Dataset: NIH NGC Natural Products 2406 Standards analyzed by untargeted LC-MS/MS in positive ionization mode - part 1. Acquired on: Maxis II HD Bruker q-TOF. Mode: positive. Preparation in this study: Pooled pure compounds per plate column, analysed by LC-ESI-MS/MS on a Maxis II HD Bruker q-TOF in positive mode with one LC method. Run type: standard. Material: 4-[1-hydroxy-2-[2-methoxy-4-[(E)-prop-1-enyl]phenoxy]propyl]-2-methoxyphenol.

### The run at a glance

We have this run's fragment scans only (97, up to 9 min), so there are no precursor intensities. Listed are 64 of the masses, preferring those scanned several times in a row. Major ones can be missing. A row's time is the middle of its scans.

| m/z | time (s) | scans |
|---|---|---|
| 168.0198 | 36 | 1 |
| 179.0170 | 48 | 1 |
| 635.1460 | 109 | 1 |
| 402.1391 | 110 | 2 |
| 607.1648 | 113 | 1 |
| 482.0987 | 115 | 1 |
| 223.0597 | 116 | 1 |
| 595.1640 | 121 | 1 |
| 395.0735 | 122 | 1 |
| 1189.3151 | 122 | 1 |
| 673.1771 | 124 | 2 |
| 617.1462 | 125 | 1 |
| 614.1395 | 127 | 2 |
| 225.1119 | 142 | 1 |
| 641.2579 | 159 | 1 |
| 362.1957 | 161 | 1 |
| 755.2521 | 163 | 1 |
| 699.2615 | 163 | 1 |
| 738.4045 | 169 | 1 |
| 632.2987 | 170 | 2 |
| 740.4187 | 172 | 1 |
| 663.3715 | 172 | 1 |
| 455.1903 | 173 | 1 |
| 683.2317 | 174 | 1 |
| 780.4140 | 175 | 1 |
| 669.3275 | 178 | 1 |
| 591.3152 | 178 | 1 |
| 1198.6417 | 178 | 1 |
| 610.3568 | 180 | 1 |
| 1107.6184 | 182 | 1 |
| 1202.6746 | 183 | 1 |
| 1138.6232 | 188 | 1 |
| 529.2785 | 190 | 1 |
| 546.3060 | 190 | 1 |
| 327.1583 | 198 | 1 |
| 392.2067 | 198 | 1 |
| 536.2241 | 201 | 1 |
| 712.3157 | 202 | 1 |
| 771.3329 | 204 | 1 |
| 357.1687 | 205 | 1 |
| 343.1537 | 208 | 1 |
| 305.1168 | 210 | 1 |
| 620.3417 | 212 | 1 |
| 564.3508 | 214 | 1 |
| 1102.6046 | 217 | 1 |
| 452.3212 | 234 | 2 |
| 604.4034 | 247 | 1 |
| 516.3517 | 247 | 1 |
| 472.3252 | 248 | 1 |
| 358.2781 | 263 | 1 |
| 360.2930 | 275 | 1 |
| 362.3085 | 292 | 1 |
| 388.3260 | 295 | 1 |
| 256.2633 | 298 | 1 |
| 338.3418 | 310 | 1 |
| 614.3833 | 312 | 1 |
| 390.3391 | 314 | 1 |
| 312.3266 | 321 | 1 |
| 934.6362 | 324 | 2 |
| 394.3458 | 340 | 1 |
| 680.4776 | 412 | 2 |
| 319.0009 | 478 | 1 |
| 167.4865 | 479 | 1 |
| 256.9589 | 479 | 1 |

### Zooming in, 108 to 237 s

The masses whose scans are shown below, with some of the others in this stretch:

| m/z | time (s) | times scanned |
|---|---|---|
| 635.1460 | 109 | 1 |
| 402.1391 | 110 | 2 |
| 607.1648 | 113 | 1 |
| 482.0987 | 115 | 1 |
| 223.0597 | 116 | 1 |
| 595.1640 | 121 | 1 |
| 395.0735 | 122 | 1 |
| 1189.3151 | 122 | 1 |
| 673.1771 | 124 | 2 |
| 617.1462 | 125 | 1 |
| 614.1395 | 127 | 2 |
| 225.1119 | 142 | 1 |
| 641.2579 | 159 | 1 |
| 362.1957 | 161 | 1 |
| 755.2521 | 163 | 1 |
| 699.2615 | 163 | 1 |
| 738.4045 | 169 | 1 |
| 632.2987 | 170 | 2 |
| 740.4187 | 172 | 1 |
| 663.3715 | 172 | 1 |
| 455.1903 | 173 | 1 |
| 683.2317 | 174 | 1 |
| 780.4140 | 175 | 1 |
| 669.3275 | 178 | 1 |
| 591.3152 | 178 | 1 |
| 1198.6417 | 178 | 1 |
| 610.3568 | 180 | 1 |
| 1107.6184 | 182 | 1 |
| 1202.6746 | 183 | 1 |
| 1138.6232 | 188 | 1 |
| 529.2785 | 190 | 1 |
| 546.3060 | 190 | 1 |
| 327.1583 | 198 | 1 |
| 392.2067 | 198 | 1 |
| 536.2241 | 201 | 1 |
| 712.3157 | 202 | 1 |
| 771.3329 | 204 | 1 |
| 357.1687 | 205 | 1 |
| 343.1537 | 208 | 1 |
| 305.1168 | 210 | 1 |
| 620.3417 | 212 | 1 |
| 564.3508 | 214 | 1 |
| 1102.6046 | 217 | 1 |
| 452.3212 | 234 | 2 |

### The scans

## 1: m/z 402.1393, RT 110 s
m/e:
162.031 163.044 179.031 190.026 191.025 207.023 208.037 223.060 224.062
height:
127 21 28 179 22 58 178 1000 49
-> COc1cc2ccc(=O)oc2c(OC2OC(CO)C(O)C(O)C2O)c1OC or a close isomer (C17H20O10, [M+NH4]+). (p = 0.90)

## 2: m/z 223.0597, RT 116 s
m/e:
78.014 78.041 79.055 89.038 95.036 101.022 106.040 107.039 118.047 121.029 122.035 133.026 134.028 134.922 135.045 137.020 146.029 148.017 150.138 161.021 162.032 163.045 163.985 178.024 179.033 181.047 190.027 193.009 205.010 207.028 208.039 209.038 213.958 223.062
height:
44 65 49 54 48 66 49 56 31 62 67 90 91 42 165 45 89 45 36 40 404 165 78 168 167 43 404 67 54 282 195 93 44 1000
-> Assigned ions: 207.028 C10H7O5+, 179.033 C9H7O4+, 135.045 C8H7O2+, 121.029 C7H5O2+, 101.022 C4H5O3+, 89.038 C7H5+. Tentatively Fraxidin, COc1cc2ccc(=O)oc2c(O)c1OC or a related isomer (C11H10O5, [M+H]+). (p = 0.58).
Structure candidates for C11H10O5 [M+H]+, most likely first: Fraxidin, COc1cc2ccc(=O)oc2c(O)c1OC (0.28); 7-hydroxy-4,8-dimethoxychromen-2-one, COc1cc(=O)oc2c(OC)c(O)ccc12 (0.09); Leptodactylone, COc1cc(OC)c2ccc(=O)oc2c1O (0.07); not listed (0.56)

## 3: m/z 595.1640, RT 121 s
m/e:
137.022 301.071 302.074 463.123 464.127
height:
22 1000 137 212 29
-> Ion formula C27H31O15+; adduct and structure open. This scan alone may not settle the call. (p = 0.93)

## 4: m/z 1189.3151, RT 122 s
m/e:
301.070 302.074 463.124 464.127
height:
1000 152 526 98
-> Fragments: 463.124 C22H23O11+, 301.070 C16H13O6+. Ion formula C54H61O30+; adduct and structure open. (p = 0.95)

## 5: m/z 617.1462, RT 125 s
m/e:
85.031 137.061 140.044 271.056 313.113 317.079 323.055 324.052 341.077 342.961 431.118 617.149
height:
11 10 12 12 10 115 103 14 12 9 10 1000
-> Assigned product ions: 341.077 C20H14NaO4+, 313.113 C11H21O10+, 137.061 C8H9O2+. C27H30NaO15+; most likely C27H30O15 as [M+Na]+. No structure assigned. (p = 0.87).
Structure candidates for C27H30O15 [M+Na]+, most likely first: COc1cc(OC2OC(COC3OCC(O)C(O)C3O)C(O)C(O)C2O)c2c(-c3ccc(O)c(O)c3)cc(=O)oc2c1 (0.18); 3'-Methoxyapiin, COc1cc(-c2cc(=O)c3c(O)cc(OC4OC(CO)C(O)C(O)C4OC4OCC(O)(CO)C4O)cc3o2)ccc1O (0.06); COc1cc(OC2OC(COC3OCC(O)(CO)C3O)C(O)C(O)C2O)c2c(-c3ccc(O)c(O)c3)cc(=O)oc2c1 (0.05); Tectorigenin 7-O-xylosylglucoside, COc1c(OC2OC(COC3OCC(O)C(O)C3O)C(O)C(O)C2O)cc2occ(-c3ccc(O)cc3)c(=O)c2c1O (0.04); not listed (0.67)

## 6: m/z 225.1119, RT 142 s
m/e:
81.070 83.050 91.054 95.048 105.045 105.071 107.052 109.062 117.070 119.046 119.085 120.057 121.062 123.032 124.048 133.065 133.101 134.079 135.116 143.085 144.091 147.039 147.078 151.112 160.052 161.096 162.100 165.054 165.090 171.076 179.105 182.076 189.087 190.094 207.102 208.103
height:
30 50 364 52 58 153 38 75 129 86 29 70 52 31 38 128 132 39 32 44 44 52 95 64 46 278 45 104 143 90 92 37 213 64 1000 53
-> Peaks explained: 207.102 C12H15O3+, 161.096 C11H13O+, 91.054 C7H7+. Tentatively CCC=Cc1oc(O)c2c1CCC(O)C2O or a related isomer (C12H16O4, [M+H]+). (p = 0.53).
Structure candidates for C12H16O4 [M+H]+, most likely first: CCC=Cc1oc(O)c2c1CCC(O)C2O (0.44); not listed (0.56)

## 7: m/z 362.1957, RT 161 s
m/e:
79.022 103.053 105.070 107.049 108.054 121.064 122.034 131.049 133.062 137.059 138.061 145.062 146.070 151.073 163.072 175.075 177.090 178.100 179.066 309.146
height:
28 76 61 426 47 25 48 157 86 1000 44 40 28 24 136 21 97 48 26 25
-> Peaks explained: 177.090 C11H13O2+, 137.059 C8H9O2+, 131.049 C9H7O+, 107.049 C7H7O+. [M+NH4]+ of C20H24O5; best candidate, uncertain: COc1cc(CCC(O)CC(=O)CCc2ccc(O)cc2)ccc1O. (p = 0.61).
Structure candidates for C20H24O5 [M+NH4]+, most likely first: COc1cc(CCC(O)CC(=O)CCc2ccc(O)cc2)ccc1O (0.61); not listed (0.39)

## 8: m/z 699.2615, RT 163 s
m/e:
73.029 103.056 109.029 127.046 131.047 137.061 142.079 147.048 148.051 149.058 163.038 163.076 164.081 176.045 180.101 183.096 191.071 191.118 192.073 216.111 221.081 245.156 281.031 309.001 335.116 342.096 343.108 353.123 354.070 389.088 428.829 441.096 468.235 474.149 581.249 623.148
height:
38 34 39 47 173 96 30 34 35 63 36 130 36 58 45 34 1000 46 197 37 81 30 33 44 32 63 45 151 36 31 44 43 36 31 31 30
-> [M+H]+ of C36H42O14; probably COc1ccc(C=CC(=O)OCC2OC(OC(CCc3ccc(O)c(O)c3)CC(=O)CCc3ccc(O)c(O)c3)C(O)C(O)C2O)cc1OC or a near isomer. (p = 0.76).
Structure candidates for C36H42O14 [M+H]+, most likely first: COc1ccc(C=CC(=O)OCC2OC(OC(CCc3ccc(O)c(O)c3)CC(=O)CCc3ccc(O)c(O)c3)C(O)C(O)C2O)cc1OC (0.44); not listed (0.56)

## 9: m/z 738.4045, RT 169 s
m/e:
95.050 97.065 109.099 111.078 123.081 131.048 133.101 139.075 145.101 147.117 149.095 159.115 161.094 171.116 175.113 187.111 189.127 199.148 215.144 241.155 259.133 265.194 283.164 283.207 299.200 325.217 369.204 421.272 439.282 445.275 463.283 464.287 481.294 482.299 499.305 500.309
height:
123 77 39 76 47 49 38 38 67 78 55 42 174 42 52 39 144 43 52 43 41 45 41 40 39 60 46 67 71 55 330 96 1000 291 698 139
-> Ion formula C38H60NO13+; adduct and structure open. (p = 0.97)

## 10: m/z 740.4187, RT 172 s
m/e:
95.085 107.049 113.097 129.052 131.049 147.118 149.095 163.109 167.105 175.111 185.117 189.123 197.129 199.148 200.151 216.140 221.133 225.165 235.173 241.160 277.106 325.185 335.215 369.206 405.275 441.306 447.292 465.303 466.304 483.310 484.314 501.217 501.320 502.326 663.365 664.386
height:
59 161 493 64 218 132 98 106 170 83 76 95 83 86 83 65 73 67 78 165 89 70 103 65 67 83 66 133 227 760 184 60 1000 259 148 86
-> Assigned product ions: 501.320 C30H45O6+, 483.310 C30H43O5+. Ion formula C38H62NO13+; adduct and structure open. (p = 0.99)

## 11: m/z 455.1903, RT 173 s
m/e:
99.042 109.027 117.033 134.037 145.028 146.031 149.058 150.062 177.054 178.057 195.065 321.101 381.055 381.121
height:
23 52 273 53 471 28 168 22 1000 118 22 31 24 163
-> Assigned product ions: 381.121 C18H21O9+, 177.054 C10H9O3+, 149.058 C9H9O2+, 145.028 C9H5O2+, 117.033 C8H5O+, 109.027 C6H5O2+. C22H31O10+; most likely C22H30O10 as [M+H]+. No structure assigned. (p = 0.89). Likely class: Cinnamic acids and derivatives.
Structure candidates for C22H30O10 [M+H]+, most likely first: COc1cc(C=CC(=O)OCC2OC(OC3CCCCC3O)C(O)C(O)C2O)ccc1O (in silico) (0.17); not listed (0.83)

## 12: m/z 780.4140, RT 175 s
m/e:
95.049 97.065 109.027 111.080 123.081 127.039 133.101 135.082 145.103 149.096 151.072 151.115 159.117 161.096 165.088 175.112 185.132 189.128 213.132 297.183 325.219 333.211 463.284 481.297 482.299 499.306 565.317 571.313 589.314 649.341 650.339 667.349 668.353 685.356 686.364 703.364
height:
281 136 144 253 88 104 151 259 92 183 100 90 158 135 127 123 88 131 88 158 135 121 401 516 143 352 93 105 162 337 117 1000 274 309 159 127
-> Peaks explained: 667.349 C38H51O10+, 463.284 C30H39O4+. Ion formula probably C40H62NO14+. (p = 0.53)

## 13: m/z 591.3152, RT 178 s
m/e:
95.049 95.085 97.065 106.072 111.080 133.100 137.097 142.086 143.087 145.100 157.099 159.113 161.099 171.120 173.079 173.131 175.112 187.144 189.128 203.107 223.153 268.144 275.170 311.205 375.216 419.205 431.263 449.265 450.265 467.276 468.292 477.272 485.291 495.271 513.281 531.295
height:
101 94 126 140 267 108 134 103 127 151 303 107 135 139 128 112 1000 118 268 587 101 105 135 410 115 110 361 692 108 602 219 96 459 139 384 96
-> Likely CC(=O)OC(C)(C)C=CC(=O)C(C)(O)C1C(O)CC2(C)C3CC=C(C(C)(C)C(=O)O)C(CC(=O)O)C3(C)C(=O)CC12C (C32H46O10, [M+H]+). (p = 0.81).
Structure candidates for C32H46O10 [M+H]+, most likely first: CC(=O)OC(C)(C)C=CC(=O)C(C)(O)C1C(O)CC2(C)C3CC=C(C(C)(C)C(=O)O)C(CC(=O)O)C3(C)C(=O)CC12C (0.81); not listed (0.19)

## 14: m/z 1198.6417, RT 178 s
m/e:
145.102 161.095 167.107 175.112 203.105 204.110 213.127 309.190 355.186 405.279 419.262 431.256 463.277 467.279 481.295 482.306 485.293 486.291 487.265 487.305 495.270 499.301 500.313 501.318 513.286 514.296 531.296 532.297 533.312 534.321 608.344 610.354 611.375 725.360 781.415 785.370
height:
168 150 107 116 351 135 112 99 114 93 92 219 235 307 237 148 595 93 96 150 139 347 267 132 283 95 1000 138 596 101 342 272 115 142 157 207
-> Comes out with scan 13, and the two masses fit one molecule, C32H46O10, as [M+H]+ there and [2M+NH4]+ here. The ion is then C64H96NO20+.

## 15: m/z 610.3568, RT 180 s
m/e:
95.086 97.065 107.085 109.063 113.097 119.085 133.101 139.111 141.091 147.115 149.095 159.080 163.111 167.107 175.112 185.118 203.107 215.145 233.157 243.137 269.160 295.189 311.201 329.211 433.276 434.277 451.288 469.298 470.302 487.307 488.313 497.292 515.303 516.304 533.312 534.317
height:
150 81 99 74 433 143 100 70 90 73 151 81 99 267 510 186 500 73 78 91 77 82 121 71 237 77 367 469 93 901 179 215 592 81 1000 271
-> Fragment formulas: 533.312 C30H45O8+, 515.303 C30H43O7+, 487.307 C29H43O6+, 175.112 C12H15O+. [M+NH4]+ of C32H48O10; best candidate, uncertain: CC(=O)OC(C)(C)CCC(=O)C(C)(O)C1C(O)CC2(C)C3CC=C(C(C)(C)C(=O)O)C(CC(=O)O)C3(C)C(=O)CC12C. (p = 0.65).
Structure candidates for C32H48O10 [M+NH4]+, most likely first: CC(=O)OC(C)(C)CCC(=O)C(C)(O)C1C(O)CC2(C)C3CC=C(C(C)(C)C(=O)O)C(CC(=O)O)C3(C)C(=O)CC12C (0.65); not listed (0.35)

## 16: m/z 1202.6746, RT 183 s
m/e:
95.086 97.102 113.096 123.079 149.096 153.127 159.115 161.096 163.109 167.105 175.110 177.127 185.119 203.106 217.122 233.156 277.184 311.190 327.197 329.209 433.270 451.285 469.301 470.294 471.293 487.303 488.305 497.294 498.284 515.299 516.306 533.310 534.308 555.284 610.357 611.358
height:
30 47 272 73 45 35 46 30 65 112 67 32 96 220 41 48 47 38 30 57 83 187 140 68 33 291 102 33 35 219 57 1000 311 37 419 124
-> Comes out with scan 15, and the two masses fit one molecule, C32H48O10, as [M+NH4]+ there and [2M+NH4]+ here. That would make the ion C64H100NO20+.

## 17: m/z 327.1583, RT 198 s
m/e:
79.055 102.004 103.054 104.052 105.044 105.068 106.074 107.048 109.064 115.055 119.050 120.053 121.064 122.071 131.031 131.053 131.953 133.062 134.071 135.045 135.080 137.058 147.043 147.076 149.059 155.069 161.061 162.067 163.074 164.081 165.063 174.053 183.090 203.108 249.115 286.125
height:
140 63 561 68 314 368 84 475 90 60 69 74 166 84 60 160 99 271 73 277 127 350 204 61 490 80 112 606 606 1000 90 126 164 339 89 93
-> Fragments: 163.074 C10H11O2+, 103.054 C8H7+. Ion formula C20H23O4+; adduct and structure open. (p = 1.00)

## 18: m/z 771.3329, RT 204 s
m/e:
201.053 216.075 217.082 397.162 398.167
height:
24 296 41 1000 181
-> Ion formula C42H52NaO12+; adduct and structure open. (p = 0.94)

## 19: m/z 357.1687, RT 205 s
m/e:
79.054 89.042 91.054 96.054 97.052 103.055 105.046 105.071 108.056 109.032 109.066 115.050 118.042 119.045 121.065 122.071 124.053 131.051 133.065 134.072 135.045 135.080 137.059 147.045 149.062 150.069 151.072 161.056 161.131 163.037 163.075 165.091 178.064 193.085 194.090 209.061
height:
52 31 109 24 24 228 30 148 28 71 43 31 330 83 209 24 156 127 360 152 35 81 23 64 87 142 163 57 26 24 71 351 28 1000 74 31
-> Fragments: 193.085 C11H13O3+, 165.091 C10H13O2+, 133.065 C9H9O+, 103.055 C8H7+. [M+H-H2O]+ of C21H26O6; best candidate, uncertain: C=CCc1cc(OC)c(OC(C)C(O)c2ccc(O)c(OC)c2)c(OC)c1. (p = 0.66).
Structure candidates for C21H26O6 [M+H-H2O]+, most likely first: C=CCc1cc(OC)c(OC(C)C(O)c2ccc(O)c(OC)c2)c(OC)c1 (0.66); not listed (0.34)

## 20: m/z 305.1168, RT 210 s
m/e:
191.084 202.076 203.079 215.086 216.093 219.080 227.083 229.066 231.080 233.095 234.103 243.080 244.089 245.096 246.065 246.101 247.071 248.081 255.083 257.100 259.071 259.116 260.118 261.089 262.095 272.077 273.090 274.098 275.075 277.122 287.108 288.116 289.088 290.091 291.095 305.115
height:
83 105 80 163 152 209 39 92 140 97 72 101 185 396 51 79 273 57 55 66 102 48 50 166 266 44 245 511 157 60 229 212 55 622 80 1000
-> Peaks explained: 287.108 C20H15O2+, 273.090 C19H13O2+, 245.096 C18H13O+, 219.080 C16H11O+. C20H17O3+; most likely C20H16O3 as [M+H]+. No structure assigned. (p = 0.80)

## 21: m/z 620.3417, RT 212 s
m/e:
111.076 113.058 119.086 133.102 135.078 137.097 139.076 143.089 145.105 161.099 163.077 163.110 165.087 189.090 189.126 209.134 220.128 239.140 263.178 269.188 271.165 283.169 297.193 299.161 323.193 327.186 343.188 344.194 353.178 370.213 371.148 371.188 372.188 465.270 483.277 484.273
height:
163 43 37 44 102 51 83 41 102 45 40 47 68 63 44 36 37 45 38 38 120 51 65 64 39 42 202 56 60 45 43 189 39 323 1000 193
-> Assigned product ions: 484.273 C28H38NO6+, 483.277 C29H39O6+, 465.270 C22H41O10+, 343.188 C21H27O4+. Ion formula probably C33H50NO10+. (p = 0.52)

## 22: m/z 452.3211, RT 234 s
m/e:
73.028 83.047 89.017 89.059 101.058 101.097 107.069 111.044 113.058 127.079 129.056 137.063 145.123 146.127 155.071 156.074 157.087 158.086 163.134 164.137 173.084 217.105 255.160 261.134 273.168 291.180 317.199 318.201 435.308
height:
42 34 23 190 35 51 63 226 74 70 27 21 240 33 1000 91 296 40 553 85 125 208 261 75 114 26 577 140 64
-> [M+NH4]+ of C22H42O8; best candidate, uncertain: Bis[2-(2-butoxyethoxy)ethyl] hexandioate, CCCCOCCOCCOC(=O)CCCCC(=O)OCCOCCOCCCC. (p = 0.65).
Structure candidates for C22H42O8 [M+NH4]+, most likely first: Bis[2-(2-butoxyethoxy)ethyl] hexandioate, CCCCOCCOCCOC(=O)CCCCC(=O)OCCOCCOCCCC (0.65); bis[2-[2-(2-methylpropoxy)ethoxy]ethyl] hexanedioate, CC(C)COCCOCCOC(=O)CCCCC(=O)OCCOCCOCC(C)C (0.05); not listed (0.30)

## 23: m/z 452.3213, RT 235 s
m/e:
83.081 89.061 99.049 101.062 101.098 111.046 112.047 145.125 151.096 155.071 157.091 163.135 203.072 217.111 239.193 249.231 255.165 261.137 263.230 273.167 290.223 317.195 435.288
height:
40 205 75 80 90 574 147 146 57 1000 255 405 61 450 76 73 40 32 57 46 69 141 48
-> Assigned product ions: 155.071 C8H11O3+, 111.046 C6H7O2+, 89.061 C4H9O2+. Ion formula C22H46NO8+; adduct and structure open. (p = 1.00)

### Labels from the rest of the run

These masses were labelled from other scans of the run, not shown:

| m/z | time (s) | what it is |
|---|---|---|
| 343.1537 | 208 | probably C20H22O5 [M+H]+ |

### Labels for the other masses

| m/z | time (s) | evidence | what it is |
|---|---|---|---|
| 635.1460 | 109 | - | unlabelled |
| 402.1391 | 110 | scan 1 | COc1cc2ccc(=O)oc2c(OC2OC(CO)C(O)C(O)C2O)c1OC or an isomer, C17H20O10 [M+NH4]+ |
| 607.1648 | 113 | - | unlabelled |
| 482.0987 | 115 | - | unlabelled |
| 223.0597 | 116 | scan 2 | tentatively Fraxidin or an isomer, C11H10O5 [M+H]+ |
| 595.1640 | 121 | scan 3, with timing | probably [M+H]+ of the molecule that gives 617.1462 (C27H30O15) |
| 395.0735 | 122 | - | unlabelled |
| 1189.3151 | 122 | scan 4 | C54H61O30+ |
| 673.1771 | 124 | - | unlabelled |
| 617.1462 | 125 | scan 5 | probably C27H30O15 [M+Na]+ |
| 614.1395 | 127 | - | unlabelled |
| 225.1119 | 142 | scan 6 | tentatively CCC=Cc1oc(O)c2c1CCC(O)C2O or an isomer, C12H16O4 [M+H]+ |
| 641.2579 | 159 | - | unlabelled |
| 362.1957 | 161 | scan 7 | tentatively COc1cc(CCC(O)CC(=O)CCc2ccc(O)cc2)ccc1O, C20H24O5 [M+NH4]+ |
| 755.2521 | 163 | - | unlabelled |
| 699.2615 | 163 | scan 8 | likely COc1ccc(C=CC(=O)OCC2OC(OC(CCc3ccc(O)c(O)c3)CC(=O)CCc3ccc(O)c(O)c3)C(O)C(O)C2O)cc1OC or an isomer, C36H42O14 [M+H]+ |
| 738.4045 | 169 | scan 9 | C38H60NO13+ |
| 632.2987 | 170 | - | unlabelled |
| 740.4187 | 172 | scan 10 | C38H62NO13+ |
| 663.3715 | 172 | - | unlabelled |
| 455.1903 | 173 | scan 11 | probably C22H30O10 [M+H]+ |
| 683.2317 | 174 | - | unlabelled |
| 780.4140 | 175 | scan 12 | tentatively C40H62NO14+ |
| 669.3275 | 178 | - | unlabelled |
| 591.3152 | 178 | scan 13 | likely CC(=O)OC(C)(C)C=CC(=O)C(C)(O)C1C(O)CC2(C)C3CC=C(C(C)(C)C(=O)O)C(CC(=O)O)C3(C)C(=O)CC12C, C32H46O10 [M+H]+ |
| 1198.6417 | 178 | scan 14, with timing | probably [2M+NH4]+ of the molecule that gives 591.3152 (C32H46O10) |
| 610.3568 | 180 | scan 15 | tentatively CC(=O)OC(C)(C)CCC(=O)C(C)(O)C1C(O)CC2(C)C3CC=C(C(C)(C)C(=O)O)C(CC(=O)O)C3(C)C(=O)CC12C, C32H48O10 [M+NH4]+ |
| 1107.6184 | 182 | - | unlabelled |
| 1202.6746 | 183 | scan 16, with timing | probably [2M+NH4]+ of the molecule that gives 610.3568 (C32H48O10) |
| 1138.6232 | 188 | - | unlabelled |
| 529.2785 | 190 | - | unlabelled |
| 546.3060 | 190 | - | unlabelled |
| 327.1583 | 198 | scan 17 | C20H23O4+ |
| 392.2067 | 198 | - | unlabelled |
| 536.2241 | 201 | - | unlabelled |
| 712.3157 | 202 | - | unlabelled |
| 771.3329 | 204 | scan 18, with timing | probably [2M+Na]+ of the molecule that gives 357.1687 (C21H26O6) |
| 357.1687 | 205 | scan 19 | tentatively C=CCc1cc(OC)c(OC(C)C(O)c2ccc(O)c(OC)c2)c(OC)c1, C21H26O6 [M+H-H2O]+ |
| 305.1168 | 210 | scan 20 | probably C20H16O3 [M+H]+ |
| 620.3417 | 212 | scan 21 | tentatively C33H50NO10+ |
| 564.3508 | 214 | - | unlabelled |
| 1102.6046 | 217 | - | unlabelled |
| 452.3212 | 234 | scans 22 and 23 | tentatively Bis[2-(2-butoxyethoxy)ethyl] hexandioate, C22H42O8 [M+NH4]+, usually a lab contaminant |

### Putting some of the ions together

- At 125 s, 2 masses probably come from one molecule, C27H30O15: 617.1462 [M+Na]+ and 595.1640 [M+H]+.
- At 178 s, 2 masses probably come from one molecule, likely CC(=O)OC(C)(C)C=CC(=O)C(C)(O)C1C(O)CC2(C)C3CC=C(C(C)(C)C(=O)O)C(CC(=O)O)C3(C)C(=O)CC12C (C32H46O10): 591.3152 [M+H]+ and 1198.6417 [2M+NH4]+.
- At 180 s, 2 masses probably come from one molecule, tentatively CC(=O)OC(C)(C)CCC(=O)C(C)(O)C1C(O)CC2(C)C3CC=C(C(C)(C)C(=O)O)C(CC(=O)O)C3(C)C(=O)CC12C (C32H48O10): 610.3568 [M+NH4]+ and 1202.6746 [2M+NH4]+.
- At 205 s, 2 masses probably come from one molecule, tentatively C=CCc1cc(OC)c(OC(C)C(O)c2ccc(O)c(OC)c2)c(OC)c1 (C21H26O6): 357.1687 [M+H-H2O]+ and 771.3329 [2M+Na]+.